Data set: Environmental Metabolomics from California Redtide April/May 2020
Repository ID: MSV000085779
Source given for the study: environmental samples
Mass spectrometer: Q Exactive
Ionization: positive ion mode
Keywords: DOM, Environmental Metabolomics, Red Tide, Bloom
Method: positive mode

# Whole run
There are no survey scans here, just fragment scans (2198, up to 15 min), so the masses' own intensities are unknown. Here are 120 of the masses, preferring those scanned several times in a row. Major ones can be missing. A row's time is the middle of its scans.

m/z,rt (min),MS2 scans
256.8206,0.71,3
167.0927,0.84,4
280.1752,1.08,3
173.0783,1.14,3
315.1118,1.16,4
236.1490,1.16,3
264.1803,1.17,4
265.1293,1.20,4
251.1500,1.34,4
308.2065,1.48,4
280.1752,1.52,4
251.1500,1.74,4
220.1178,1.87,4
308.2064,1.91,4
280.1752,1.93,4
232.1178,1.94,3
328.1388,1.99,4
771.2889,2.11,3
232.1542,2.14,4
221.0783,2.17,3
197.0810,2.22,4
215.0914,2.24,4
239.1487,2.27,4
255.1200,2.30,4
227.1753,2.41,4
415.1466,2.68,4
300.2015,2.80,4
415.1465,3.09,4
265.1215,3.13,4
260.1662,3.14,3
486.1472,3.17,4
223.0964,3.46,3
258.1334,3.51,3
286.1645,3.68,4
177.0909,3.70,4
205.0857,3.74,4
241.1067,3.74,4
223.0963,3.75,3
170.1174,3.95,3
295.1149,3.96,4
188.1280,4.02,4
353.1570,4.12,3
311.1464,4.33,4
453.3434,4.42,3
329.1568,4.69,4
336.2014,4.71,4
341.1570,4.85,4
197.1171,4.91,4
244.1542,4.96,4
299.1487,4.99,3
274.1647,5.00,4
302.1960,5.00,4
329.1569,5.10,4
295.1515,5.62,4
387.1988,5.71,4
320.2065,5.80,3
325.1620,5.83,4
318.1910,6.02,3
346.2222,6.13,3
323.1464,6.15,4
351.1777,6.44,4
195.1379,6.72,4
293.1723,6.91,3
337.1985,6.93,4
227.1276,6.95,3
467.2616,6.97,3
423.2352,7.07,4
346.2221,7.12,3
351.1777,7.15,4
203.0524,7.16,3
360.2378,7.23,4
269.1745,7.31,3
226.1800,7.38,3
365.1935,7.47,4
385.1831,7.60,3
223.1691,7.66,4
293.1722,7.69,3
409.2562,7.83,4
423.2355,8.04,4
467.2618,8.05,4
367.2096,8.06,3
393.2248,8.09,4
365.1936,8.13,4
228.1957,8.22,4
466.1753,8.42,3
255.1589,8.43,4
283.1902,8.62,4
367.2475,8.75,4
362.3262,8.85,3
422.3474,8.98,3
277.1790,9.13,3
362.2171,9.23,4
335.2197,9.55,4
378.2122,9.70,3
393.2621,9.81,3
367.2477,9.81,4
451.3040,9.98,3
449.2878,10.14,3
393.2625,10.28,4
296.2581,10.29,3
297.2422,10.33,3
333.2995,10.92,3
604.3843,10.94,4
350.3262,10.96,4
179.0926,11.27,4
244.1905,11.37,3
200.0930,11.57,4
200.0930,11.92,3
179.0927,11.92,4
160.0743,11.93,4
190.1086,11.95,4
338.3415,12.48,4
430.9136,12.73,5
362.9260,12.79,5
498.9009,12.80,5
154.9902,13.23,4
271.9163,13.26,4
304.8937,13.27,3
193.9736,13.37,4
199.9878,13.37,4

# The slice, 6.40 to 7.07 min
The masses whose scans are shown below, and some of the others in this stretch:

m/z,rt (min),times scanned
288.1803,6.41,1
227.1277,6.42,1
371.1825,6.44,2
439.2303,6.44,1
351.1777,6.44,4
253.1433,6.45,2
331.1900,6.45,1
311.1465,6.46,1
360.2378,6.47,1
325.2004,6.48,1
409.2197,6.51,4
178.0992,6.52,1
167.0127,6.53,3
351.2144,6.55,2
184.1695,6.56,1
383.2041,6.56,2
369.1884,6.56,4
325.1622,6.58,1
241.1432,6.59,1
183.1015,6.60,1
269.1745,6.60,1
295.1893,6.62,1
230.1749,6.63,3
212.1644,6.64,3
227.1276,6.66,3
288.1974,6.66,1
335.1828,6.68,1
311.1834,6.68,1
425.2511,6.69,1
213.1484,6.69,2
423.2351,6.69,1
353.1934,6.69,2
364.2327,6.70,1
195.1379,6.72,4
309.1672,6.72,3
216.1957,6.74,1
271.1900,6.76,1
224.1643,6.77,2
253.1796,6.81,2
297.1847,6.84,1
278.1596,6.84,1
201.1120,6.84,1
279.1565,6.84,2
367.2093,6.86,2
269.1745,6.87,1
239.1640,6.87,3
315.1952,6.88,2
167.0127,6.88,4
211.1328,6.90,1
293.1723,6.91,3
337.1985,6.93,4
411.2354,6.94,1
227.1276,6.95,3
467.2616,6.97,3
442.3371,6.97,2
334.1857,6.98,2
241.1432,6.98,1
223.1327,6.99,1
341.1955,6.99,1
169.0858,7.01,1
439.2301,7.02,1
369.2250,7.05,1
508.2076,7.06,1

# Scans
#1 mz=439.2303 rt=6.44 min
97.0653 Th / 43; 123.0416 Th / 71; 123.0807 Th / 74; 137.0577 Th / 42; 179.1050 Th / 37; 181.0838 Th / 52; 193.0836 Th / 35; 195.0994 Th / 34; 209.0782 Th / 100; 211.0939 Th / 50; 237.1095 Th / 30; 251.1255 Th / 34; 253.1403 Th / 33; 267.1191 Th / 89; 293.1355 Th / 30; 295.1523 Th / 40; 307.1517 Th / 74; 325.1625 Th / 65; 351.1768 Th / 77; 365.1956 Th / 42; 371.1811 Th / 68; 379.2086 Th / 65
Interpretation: Ion C21H36NaO8+, likely [M+Na]+ of C21H36O8; structure open.
Annotated peaks:
  97.0653 = C6H9O+
  123.0416 = C5H8NaO2+
  137.0577 = C6H10NaO2+
  179.1050 = C9H16NaO2+
  181.0838 = C8H14NaO3+
  193.0836 = C9H14NaO3+
  195.0994 = C9H16NaO3+
  209.0782 = C9H14NaO4+
  211.0939 = C9H16NaO4+
  237.1095 = C11H18NaO4+
  251.1255 = C12H20NaO4+
  295.1523 = C14H24NaO5+
  307.1517 = C15H24NaO5+
  325.1625 = C15H26NaO6+
  365.1956 = C20H29O6+

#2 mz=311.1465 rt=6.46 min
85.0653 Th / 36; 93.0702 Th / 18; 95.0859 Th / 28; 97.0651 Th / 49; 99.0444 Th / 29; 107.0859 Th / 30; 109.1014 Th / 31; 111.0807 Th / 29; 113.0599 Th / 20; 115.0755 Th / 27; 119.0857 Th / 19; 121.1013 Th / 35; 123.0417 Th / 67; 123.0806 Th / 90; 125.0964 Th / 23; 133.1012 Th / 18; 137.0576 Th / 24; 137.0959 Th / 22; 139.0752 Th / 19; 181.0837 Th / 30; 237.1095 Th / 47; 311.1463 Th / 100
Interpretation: Tentative composition C14H24NaO6+.
Annotated peaks:
  85.0653 = C5H9O+
  93.0702 = C7H9+
  95.0859 = C7H11+
  97.0651 = C6H9O+
  99.0444 = C5H7O2+
  107.0859 = C8H11+
  109.1014 = C8H13+
  111.0807 = C7H11O+
  113.0599 = C6H9O2+
  115.0755 = C6H11O2+
  119.0857 = C9H11+
  123.0417 = C5H8NaO2+
  125.0964 = C8H13O+
  133.1012 = C10H13+
  137.0576 = C6H10NaO2+
  139.0752 = C8H11O2+
  181.0837 = C8H14NaO3+
  237.1095 = C11H18NaO4+ loss of C3H6O2
  311.1463 = C14H24NaO6+ (precursor)

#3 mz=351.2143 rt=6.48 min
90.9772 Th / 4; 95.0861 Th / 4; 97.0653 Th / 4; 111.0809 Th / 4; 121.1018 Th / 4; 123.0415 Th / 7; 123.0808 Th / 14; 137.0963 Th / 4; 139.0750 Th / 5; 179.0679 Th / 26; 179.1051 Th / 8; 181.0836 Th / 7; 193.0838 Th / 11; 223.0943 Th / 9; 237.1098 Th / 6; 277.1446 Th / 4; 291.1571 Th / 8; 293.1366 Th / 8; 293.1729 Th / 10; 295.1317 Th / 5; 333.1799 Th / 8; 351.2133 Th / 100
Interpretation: Low-mass fragments fit 111.0809 C7H11O+, 97.0653 C6H9O+, 95.0861 C7H11+. Formula candidates: C18H32NaO5+ 0.13.

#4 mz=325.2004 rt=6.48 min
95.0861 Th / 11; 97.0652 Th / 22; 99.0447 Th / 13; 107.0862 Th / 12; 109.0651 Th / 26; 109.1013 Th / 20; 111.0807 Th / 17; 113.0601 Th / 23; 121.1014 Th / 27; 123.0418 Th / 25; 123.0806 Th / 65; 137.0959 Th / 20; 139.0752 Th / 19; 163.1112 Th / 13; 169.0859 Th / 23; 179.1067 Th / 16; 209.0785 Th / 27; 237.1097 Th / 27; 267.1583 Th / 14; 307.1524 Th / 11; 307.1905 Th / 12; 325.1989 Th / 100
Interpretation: Neutral losses: H2O to 307.1905. Low-mass fragments fit 113.0601 C6H9O2+, 111.0807 C7H11O+, 109.1013 C8H13+, 109.0651 C7H9O+, 107.0862 C8H11+, 99.0447 C5H7O2+, 97.0652 C6H9O+, 95.0861 C7H11+.

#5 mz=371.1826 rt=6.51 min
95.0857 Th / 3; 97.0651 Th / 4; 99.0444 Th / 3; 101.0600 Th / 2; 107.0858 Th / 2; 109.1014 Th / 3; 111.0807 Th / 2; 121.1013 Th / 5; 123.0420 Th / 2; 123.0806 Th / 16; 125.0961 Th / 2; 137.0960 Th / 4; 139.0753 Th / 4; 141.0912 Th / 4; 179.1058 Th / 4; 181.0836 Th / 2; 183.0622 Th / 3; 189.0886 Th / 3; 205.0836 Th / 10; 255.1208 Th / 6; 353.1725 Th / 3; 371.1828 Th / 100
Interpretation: Tentative composition C20H28NaO5+.
Annotated peaks:
  95.0857 = C7H11+
  97.0651 = C6H9O+
  99.0444 = C5H7O2+
  101.0600 = C5H9O2+
  107.0858 = C8H11+
  109.1014 = C8H13+
  111.0807 = C7H11O+
  123.0420 = C5H8NaO2+
  125.0961 = C8H13O+
  139.0753 = C8H11O2+
  141.0912 = C8H13O2+
  181.0836 = C8H14NaO3+
  183.0622 = C7H12NaO4+
  189.0886 = C10H14NaO2+
  205.0836 = C10H14NaO3+
  255.1208 = C11H20NaO5+
  353.1725 = C20H26NaO4+ loss of H2O
  371.1828 = C20H28NaO5+ (precursor)

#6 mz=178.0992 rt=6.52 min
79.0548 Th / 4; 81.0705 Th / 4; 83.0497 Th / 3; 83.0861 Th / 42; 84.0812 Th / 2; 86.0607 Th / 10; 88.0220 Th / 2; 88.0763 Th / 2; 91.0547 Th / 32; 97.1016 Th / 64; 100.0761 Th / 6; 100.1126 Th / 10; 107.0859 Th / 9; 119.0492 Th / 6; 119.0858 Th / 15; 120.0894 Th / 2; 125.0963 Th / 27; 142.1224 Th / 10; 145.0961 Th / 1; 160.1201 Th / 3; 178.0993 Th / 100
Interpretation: [M+H]+ of C8H16ClNO; best candidate, uncertain: 8-chlorooctanamide, NC(=O)CCCCCCCCl.
Annotated peaks:
  79.0548 = C6H7+
  81.0705 = C6H9+
  83.0861 = C6H11+ loss of C2H6ClNO
  86.0607 = C4H8NO+ loss of C4H9Cl
  97.1016 = C7H13+ loss of CH4ClNO
  100.0761 = C5H10NO+ loss of C3H7Cl
  100.1126 = C6H14N+ loss of C2H3ClO
  142.1224 = C8H16NO+ loss of HCl
  178.0993 = C8H17ClNO+ (precursor)
Possible structures for C8H16ClNO [M+H]+ (probability):
  0.63 8-chlorooctanamide, NC(=O)CCCCCCCCl
  0.37 not listed

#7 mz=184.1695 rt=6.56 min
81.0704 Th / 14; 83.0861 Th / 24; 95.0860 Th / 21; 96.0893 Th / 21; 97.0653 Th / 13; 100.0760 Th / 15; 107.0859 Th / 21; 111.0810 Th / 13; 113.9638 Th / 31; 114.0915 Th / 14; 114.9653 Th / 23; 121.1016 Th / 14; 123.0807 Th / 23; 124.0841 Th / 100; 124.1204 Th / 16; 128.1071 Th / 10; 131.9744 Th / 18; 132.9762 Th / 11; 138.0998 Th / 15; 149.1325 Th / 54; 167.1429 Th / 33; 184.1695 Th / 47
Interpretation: Ion C11H22NO+, likely [M+H]+ of C11H21NO; structure open.

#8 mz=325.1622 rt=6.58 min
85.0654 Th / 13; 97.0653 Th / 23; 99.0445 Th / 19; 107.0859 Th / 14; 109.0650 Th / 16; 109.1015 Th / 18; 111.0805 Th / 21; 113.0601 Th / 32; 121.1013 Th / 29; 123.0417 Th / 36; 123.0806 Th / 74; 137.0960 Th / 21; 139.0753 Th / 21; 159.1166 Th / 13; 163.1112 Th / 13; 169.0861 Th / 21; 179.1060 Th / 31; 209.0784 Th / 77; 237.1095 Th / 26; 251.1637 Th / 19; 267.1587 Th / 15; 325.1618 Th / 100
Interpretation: Tentative composition C15H26NaO6+. This ion alone may not settle the call.
Annotated peaks:
  85.0654 = C5H9O+
  97.0653 = C6H9O+
  99.0445 = C5H7O2+
  107.0859 = C8H11+
  109.0650 = C7H9O+
  109.1015 = C8H13+
  111.0805 = C7H11O+
  113.0601 = C6H9O2+
  123.0417 = C5H8NaO2+
  139.0753 = C8H11O2+
  159.1166 = C12H15+
  163.1112 = C11H15O+
  169.0861 = C9H13O3+
  209.0784 = C9H14NaO4+
  237.1095 = C11H18NaO4+ loss of C4H8O2
  267.1587 = C15H23O4+
  325.1618 = C15H26NaO6+ (precursor)

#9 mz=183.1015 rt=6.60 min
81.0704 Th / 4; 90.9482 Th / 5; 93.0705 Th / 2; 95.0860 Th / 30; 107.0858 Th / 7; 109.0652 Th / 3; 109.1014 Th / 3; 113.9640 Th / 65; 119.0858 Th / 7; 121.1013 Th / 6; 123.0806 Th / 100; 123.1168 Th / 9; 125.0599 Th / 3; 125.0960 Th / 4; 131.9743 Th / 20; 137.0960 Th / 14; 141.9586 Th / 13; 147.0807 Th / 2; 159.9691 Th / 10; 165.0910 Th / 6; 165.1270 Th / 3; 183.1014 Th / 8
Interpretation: Ion C10H15O3+, likely [M+H]+ of C10H14O3; structure open.
Annotated peaks:
  95.0860 = C7H11+ loss of C3H4O3
  107.0858 = C8H11+ loss of C2H4O3
  119.0858 = C9H11+ loss of CH2O2 + H2O
  165.0910 = C10H13O2+ loss of H2O
  183.1014 = C10H15O3+ (precursor)

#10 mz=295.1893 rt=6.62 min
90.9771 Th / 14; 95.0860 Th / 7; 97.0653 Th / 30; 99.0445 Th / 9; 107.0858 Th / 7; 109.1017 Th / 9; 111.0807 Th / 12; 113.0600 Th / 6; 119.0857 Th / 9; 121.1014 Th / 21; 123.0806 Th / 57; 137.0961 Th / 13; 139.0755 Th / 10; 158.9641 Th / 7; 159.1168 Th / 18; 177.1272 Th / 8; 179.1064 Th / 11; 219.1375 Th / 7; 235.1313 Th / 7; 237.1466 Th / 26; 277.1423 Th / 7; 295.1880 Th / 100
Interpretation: Low-mass fragments fit 159.1168 C12H15+, 119.0857 C9H11+, 113.0600 C6H9O2+, 111.0807 C7H11O+, 109.1017 C8H13+, 107.0858 C8H11+, 99.0445 C5H7O2+, 97.0653 C6H9O+, 95.0860 C7H11+.

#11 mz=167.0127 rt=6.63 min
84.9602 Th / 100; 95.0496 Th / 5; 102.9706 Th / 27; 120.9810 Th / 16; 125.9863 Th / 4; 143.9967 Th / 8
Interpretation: Likely inorganic or metal-containing ion.

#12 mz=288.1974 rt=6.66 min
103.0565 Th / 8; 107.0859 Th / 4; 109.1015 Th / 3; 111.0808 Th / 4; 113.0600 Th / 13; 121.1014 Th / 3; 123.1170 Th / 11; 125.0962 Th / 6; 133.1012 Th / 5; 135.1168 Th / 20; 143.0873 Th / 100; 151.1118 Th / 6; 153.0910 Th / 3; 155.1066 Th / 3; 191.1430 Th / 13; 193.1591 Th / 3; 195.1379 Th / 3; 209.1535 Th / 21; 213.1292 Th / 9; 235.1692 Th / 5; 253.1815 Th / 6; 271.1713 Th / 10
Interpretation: Low-mass fragments fit 151.1118 C10H15O+, 135.1168 C10H15+, 133.1012 C10H13+, 125.0962 C8H13O+, 123.1170 C9H15+, 113.0600 C6H9O2+.

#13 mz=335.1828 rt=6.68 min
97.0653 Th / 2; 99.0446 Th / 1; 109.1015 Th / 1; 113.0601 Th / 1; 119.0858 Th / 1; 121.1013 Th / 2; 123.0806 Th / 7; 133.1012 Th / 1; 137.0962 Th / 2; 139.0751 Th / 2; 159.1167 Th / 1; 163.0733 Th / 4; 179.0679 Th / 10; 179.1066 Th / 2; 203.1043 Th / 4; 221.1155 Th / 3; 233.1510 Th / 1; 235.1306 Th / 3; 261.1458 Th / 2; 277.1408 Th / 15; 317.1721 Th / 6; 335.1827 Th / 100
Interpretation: Ion C17H28NaO5+, likely [M+Na]+ of C17H28O5; structure open.
Annotated peaks:
  97.0653 = C6H9O+
  99.0446 = C5H7O2+
  109.1015 = C8H13+
  113.0601 = C6H9O2+
  119.0858 = C9H11+
  133.1012 = C10H13+
  139.0751 = C8H11O2+
  159.1167 = C12H15+
  163.0733 = C8H12NaO2+
  179.0679 = C8H12NaO3+
  179.1066 = C11H15O2+
  203.1043 = C11H16NaO2+
  221.1155 = C11H18NaO3+
  233.1510 = C13H22NaO2+
  235.1306 = C12H20NaO3+
  261.1458 = C14H22NaO3+ loss of C3H6O2
  277.1408 = C14H22NaO4+ loss of C3H6O
  317.1721 = C17H26NaO4+ loss of H2O
  335.1827 = C17H28NaO5+ (precursor)

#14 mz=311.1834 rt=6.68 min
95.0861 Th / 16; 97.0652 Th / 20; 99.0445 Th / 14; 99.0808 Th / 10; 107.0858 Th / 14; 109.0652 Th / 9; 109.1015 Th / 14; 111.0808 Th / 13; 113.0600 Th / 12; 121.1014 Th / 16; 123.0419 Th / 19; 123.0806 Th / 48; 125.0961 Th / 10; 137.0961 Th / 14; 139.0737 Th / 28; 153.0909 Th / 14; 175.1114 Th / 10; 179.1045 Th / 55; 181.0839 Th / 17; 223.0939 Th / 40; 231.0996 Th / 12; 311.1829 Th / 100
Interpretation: Low-mass fragments fit 125.0961 C8H13O+, 113.0600 C6H9O2+, 111.0808 C7H11O+, 109.1015 C8H13+, 109.0652 C7H9O+, 107.0858 C8H11+, 99.0808 C6H11O+, 99.0445 C5H7O2+, 97.0652 C6H9O+, 95.0861 C7H11+. Formula candidates: C15H28NaO5+ 0.11.

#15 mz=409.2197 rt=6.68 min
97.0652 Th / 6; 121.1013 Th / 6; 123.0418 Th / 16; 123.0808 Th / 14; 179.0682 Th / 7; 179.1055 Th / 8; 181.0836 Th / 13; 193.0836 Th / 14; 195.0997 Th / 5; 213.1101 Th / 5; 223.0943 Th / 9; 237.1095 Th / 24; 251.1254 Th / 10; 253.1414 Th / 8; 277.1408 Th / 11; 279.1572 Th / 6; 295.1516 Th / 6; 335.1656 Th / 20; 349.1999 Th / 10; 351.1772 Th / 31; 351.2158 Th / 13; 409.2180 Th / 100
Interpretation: Neutral losses: C2H4O2 to 349.1999. Low-mass fragments fit 97.0652 C6H9O+.

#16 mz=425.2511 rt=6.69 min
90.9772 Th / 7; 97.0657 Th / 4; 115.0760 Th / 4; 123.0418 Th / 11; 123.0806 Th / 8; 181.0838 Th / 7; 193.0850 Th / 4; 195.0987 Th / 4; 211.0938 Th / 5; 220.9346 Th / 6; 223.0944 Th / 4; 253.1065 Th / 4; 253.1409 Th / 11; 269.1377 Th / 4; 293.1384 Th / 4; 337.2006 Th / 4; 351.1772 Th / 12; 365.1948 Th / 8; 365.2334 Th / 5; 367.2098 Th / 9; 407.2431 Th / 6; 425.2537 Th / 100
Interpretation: Low-mass fragments fit 115.0760 C6H11O2+.

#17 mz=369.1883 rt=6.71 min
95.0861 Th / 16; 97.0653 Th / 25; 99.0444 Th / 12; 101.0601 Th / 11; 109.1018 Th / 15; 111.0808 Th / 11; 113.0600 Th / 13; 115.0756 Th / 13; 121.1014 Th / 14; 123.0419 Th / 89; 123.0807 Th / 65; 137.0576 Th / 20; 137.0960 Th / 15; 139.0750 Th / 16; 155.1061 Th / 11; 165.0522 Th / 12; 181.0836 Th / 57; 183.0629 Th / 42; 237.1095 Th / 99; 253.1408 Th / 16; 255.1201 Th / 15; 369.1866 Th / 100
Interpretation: Low-mass fragments fit 115.0756 C6H11O2+, 113.0600 C6H9O2+, 111.0808 C7H11O+, 109.1018 C8H13+, 101.0601 C5H9O2+, 99.0444 C5H7O2+, 97.0653 C6H9O+, 95.0861 C7H11+.

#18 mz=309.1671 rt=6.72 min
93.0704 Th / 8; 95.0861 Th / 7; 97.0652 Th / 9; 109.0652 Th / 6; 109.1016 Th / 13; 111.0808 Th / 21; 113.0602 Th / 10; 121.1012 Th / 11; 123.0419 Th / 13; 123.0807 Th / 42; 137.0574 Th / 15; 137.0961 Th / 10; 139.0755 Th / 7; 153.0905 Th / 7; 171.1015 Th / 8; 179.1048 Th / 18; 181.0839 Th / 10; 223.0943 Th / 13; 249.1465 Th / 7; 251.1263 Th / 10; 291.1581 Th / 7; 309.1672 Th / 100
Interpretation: Ion C15H26NaO5+, likely [M+Na]+ of C15H26O5; structure open.
Annotated peaks:
  93.0704 = C7H9+
  95.0861 = C7H11+
  97.0652 = C6H9O+
  109.0652 = C7H9O+
  109.1016 = C8H13+
  111.0808 = C7H11O+
  113.0602 = C6H9O2+
  123.0419 = C5H8NaO2+
  137.0574 = C6H10NaO2+
  139.0755 = C8H11O2+
  153.0905 = C9H13O2+
  171.1015 = C9H15O3+
  179.1048 = C9H16NaO2+
  181.0839 = C8H14NaO3+
  223.0943 = C10H16NaO4+ loss of C5H10O
  249.1465 = C13H22NaO3+ loss of C2H4O2
  251.1263 = C12H20NaO4+ loss of C3H6O
  291.1581 = C15H24NaO4+ loss of H2O
  309.1672 = C15H26NaO5+ (precursor)

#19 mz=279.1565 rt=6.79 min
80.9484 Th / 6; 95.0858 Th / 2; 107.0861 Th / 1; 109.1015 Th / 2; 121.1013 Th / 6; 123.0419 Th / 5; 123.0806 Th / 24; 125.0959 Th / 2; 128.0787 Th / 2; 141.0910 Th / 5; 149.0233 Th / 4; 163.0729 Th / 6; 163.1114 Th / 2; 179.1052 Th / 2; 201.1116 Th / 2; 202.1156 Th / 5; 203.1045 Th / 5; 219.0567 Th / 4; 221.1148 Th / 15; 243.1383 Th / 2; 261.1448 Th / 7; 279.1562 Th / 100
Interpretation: Tentative composition C14H24NaO4+.
Annotated peaks:
  95.0858 = C7H11+
  107.0861 = C8H11+
  109.1015 = C8H13+
  123.0419 = C5H8NaO2+
  125.0959 = C8H13O+
  141.0910 = C8H13O2+
  163.0729 = C8H12NaO2+
  163.1114 = C11H15O+
  179.1052 = C9H16NaO2+
  201.1116 = C10H17O4+ loss of C4H7Na
  203.1045 = C11H16NaO2+ loss of C3H8O2
  221.1148 = C11H18NaO3+ loss of C3H6O
  279.1562 = C14H24NaO4+ (precursor)

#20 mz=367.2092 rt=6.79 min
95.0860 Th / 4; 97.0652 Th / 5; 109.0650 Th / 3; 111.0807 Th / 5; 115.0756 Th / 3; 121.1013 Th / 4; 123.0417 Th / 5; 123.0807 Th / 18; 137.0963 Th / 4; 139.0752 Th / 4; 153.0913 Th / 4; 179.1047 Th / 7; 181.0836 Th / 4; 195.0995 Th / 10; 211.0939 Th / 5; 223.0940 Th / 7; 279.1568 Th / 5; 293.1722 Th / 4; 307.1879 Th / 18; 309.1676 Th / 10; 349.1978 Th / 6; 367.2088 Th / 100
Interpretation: Tentative composition C18H32NaO6+.
Annotated peaks:
  95.0860 = C7H11+
  97.0652 = C6H9O+
  109.0650 = C7H9O+
  111.0807 = C7H11O+
  115.0756 = C6H11O2+
  123.0417 = C5H8NaO2+
  139.0752 = C8H11O2+
  153.0913 = C9H13O2+
  179.1047 = C9H16NaO2+
  181.0836 = C8H14NaO3+
  195.0995 = C9H16NaO3+
  211.0939 = C9H16NaO4+
  223.0940 = C10H16NaO4+
  279.1568 = C14H24NaO4+ loss of C4H8O2
  293.1722 = C15H26NaO4+ loss of C3H6O2
  307.1879 = C16H28NaO4+ loss of C2H4O2
  309.1676 = C15H26NaO5+ loss of C3H6O
  367.2088 = C18H32NaO6+ (precursor)

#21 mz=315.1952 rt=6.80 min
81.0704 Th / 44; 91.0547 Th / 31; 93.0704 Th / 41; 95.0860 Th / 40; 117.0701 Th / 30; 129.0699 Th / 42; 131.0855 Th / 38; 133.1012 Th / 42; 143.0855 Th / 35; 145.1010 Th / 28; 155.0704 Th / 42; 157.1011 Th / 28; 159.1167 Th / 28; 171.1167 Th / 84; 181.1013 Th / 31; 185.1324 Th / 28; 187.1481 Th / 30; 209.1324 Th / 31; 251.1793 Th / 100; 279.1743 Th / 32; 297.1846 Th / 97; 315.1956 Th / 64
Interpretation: Level 3: related to the [M+H-H2O]+ ion of Gitoxigenin, CC12CCC(O)CC1CCC1C2CCC2(C)C(C3=CC(=O)OC3)C(O)CC12O, with -C3H6O (-58.0419 Da). That gives C20H27O3+. The link is tentative.
Annotated peaks:
  81.0704 = C6H9+
  91.0547 = C7H7+
  93.0704 = C7H9+
  95.0860 = C7H11+
  117.0701 = C9H9+
  129.0699 = C10H9+
  131.0855 = C10H11+
  133.1012 = C10H13+
  143.0855 = C11H11+
  145.1010 = C11H13+
  157.1011 = C12H13+
  159.1167 = C12H15+
  171.1167 = C13H15+
  181.1013 = C14H13+
  185.1324 = C14H17+
  209.1324 = C16H17+
  251.1793 = C19H23+ loss of CH2O2 + H2O
  279.1743 = C20H23O+ loss of 2 H2O
  297.1846 = C20H25O2+ loss of H2O
  315.1956 = C20H27O3+ (precursor)

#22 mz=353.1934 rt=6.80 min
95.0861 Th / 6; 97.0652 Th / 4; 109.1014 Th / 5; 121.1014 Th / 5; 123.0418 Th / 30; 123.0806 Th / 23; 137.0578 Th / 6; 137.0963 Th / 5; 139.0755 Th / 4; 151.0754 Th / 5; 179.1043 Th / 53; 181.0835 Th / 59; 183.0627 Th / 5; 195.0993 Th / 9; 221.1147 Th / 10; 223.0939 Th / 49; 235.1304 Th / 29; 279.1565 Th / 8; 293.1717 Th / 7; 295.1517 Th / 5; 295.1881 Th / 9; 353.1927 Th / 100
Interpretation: Ion C17H30NaO6+, likely [M+Na]+ of C17H30O6; structure open.
Annotated peaks:
  95.0861 = C7H11+
  97.0652 = C6H9O+
  109.1014 = C8H13+
  123.0418 = C5H8NaO2+
  137.0578 = C6H10NaO2+
  139.0755 = C8H11O2+
  151.0754 = C9H11O2+
  179.1043 = C9H16NaO2+
  181.0835 = C8H14NaO3+
  183.0627 = C7H12NaO4+
  195.0993 = C9H16NaO3+
  221.1147 = C11H18NaO3+
  223.0939 = C10H16NaO4+
  235.1304 = C12H20NaO3+
  279.1565 = C14H24NaO4+ loss of C3H6O2
  295.1517 = C14H24NaO5+ loss of C3H6O
  295.1881 = C15H28NaO4+ loss of C2H2O2
  353.1927 = C17H30NaO6+ (precursor)

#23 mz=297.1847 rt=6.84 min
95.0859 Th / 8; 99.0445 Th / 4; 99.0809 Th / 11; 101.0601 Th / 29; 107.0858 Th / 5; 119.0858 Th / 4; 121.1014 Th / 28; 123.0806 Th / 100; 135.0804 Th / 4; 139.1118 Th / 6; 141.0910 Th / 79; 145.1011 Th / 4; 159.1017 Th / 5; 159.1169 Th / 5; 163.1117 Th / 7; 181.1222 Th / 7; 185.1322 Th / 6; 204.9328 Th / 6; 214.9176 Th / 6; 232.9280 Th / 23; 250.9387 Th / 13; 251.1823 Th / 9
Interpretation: Tentative composition C20H25O2+.
Annotated peaks:
  95.0859 = C7H11+
  99.0445 = C5H7O2+
  99.0809 = C6H11O+
  101.0601 = C5H9O2+
  107.0858 = C8H11+
  119.0858 = C9H11+
  135.0804 = C9H11O+
  139.1118 = C9H15O+
  141.0910 = C8H13O2+
  145.1011 = C11H13+
  159.1169 = C12H15+
  163.1117 = C11H15O+
  181.1222 = C11H17O2+
  185.1322 = C14H17+

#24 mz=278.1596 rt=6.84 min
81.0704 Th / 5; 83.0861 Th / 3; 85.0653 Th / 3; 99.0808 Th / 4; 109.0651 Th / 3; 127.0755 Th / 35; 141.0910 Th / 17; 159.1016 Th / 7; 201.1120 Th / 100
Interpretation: Composition C12H24NO6+; not identified further.
Annotated peaks:
  81.0704 = C6H9+
  99.0808 = C6H11O+
  127.0755 = C7H11O2+
  141.0910 = C8H13O2+
  159.1016 = C8H15O3+
  201.1120 = C10H17O4+ loss of C2H7NO2

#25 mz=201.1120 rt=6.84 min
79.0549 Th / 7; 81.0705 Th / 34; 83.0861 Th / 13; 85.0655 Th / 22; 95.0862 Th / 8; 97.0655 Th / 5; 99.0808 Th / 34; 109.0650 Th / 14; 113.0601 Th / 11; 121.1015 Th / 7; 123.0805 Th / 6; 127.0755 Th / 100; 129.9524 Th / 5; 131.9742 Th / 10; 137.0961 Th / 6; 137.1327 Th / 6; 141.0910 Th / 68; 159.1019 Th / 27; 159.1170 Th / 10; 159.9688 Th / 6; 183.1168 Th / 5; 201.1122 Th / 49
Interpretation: Composition C10H17O4+; not identified further.
Annotated peaks:
  79.0549 = C6H7+
  81.0705 = C6H9+
  83.0861 = C6H11+
  85.0655 = C5H9O+
  95.0862 = C7H11+
  97.0655 = C6H9O+
  99.0808 = C6H11O+
  109.0650 = C7H9O+ loss of C3H8O3
  113.0601 = C6H9O2+ loss of C4H8O2
  127.0755 = C7H11O2+ loss of C3H6O2
  141.0910 = C8H13O2+ loss of C2H4O2
  159.1019 = C8H15O3+ loss of C2H2O
  201.1122 = C10H17O4+ (precursor)

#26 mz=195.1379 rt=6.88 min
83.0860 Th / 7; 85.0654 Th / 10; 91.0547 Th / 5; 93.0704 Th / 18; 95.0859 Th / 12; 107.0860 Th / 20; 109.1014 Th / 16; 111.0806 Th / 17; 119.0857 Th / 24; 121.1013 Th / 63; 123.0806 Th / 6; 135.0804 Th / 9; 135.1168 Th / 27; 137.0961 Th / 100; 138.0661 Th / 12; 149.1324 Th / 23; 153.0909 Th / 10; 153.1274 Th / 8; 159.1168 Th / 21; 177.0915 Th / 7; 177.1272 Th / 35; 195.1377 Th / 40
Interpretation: Composition C12H19O2+; not identified further.
Annotated peaks:
  83.0860 = C6H11+
  85.0654 = C5H9O+
  91.0547 = C7H7+
  93.0704 = C7H9+
  95.0859 = C7H11+
  107.0860 = C8H11+ loss of C4H8O2
  109.1014 = C8H13+ loss of C4H6O2
  111.0806 = C7H11O+ loss of C5H8O
  119.0857 = C9H11+ loss of C3H8O2
  135.0804 = C9H11O+ loss of C3H8O
  135.1168 = C10H15+ loss of C2H4O2
  149.1324 = C11H17+ loss of CH2O2
  153.0909 = C9H13O2+ loss of C3H6
  153.1274 = C10H17O+ loss of C2H2O
  159.1168 = C12H15+ loss of 2 H2O
  177.1272 = C12H17O+ loss of H2O
  195.1377 = C12H19O2+ (precursor)

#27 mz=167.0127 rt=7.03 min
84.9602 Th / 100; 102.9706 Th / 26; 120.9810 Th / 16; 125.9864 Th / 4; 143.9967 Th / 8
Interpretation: Likely inorganic or metal-containing ion.

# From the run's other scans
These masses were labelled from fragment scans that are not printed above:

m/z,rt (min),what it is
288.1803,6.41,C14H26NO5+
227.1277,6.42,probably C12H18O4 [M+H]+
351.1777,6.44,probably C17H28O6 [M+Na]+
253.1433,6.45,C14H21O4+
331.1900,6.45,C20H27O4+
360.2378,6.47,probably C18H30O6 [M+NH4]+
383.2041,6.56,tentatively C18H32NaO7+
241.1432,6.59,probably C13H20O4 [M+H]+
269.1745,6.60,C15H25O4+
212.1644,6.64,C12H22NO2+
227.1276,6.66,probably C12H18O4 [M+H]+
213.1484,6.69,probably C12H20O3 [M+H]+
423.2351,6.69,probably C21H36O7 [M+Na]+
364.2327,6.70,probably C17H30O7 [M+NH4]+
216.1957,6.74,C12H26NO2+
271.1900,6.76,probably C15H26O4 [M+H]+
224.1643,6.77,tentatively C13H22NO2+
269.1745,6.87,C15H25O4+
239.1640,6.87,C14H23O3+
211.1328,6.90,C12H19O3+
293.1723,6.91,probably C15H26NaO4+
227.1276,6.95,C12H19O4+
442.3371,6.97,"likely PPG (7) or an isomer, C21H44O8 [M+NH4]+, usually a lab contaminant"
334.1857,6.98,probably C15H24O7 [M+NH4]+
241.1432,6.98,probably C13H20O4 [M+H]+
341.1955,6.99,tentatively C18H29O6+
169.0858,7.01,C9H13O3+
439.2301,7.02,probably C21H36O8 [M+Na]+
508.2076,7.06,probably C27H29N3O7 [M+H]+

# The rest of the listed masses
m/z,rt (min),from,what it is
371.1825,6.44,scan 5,tentatively C20H28NaO5+
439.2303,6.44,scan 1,probably C21H36O8 [M+Na]+
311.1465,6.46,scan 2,tentatively C14H24NaO6+
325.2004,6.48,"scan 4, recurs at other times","unassigned (perhaps background, or a peak's tail)"
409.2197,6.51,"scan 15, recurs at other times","unassigned (perhaps background, or a peak's tail)"
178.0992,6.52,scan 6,"tentatively 8-chlorooctanamide, C8H16ClNO [M+H]+"
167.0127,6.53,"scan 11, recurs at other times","probably an inorganic or metal-containing ion (perhaps background, or a peak's tail)"
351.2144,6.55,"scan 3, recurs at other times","unassigned (perhaps background, or a peak's tail)"
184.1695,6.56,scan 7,probably C11H21NO [M+H]+
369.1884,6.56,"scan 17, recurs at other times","unassigned (perhaps background, or a peak's tail)"
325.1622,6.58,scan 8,tentatively C15H26NaO6+
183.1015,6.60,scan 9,probably C10H14O3 [M+H]+
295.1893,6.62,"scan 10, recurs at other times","unassigned (perhaps background, or a peak's tail)"
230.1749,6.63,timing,probably [M+NH4]+ of the molecule that gives 213.1484 (C12H20O3)
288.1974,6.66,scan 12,unassigned
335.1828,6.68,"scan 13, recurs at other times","probably C17H28O5 [M+Na]+ (perhaps background, or a peak's tail)"
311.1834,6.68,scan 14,unassigned
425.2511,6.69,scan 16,unassigned
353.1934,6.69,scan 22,probably C17H30O6 [M+Na]+
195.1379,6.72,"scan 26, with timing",probably [M+H-H2O]+ of the molecule that gives 213.1484 (C12H20O3)
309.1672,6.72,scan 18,probably C15H26O5 [M+Na]+
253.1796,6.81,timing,probably [M+H-H2O]+ of the molecule that gives 271.1900 (C15H26O4)
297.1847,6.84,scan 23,tentatively C20H25O2+
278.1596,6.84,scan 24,C12H24NO6+
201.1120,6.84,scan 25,C10H17O4+
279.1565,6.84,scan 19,tentatively C14H24NaO4+
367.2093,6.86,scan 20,tentatively C18H32NaO6+
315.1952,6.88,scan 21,C20H27O3+
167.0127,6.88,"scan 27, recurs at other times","probably an inorganic or metal-containing ion (perhaps background, or a peak's tail)"
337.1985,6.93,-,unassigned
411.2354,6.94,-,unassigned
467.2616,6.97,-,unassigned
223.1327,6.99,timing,probably [M+H-H2O]+ of the molecule that gives 241.1432 (C13H20O4)
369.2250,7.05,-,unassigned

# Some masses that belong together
- At 6.69 min, 3 masses probably come from one molecule, C12H20O3: 213.1484 [M+H]+, 230.1749 [M+NH4]+ and 195.1379 [M+H-H2O]+.
- At 6.76 min, 2 masses probably come from one molecule, C15H26O4: 271.1900 [M+H]+ and 253.1796 [M+H-H2O]+.
- At 6.98 min, 2 masses probably come from one molecule, C13H20O4: 241.1432 [M+H]+ and 223.1327 [M+H-H2O]+.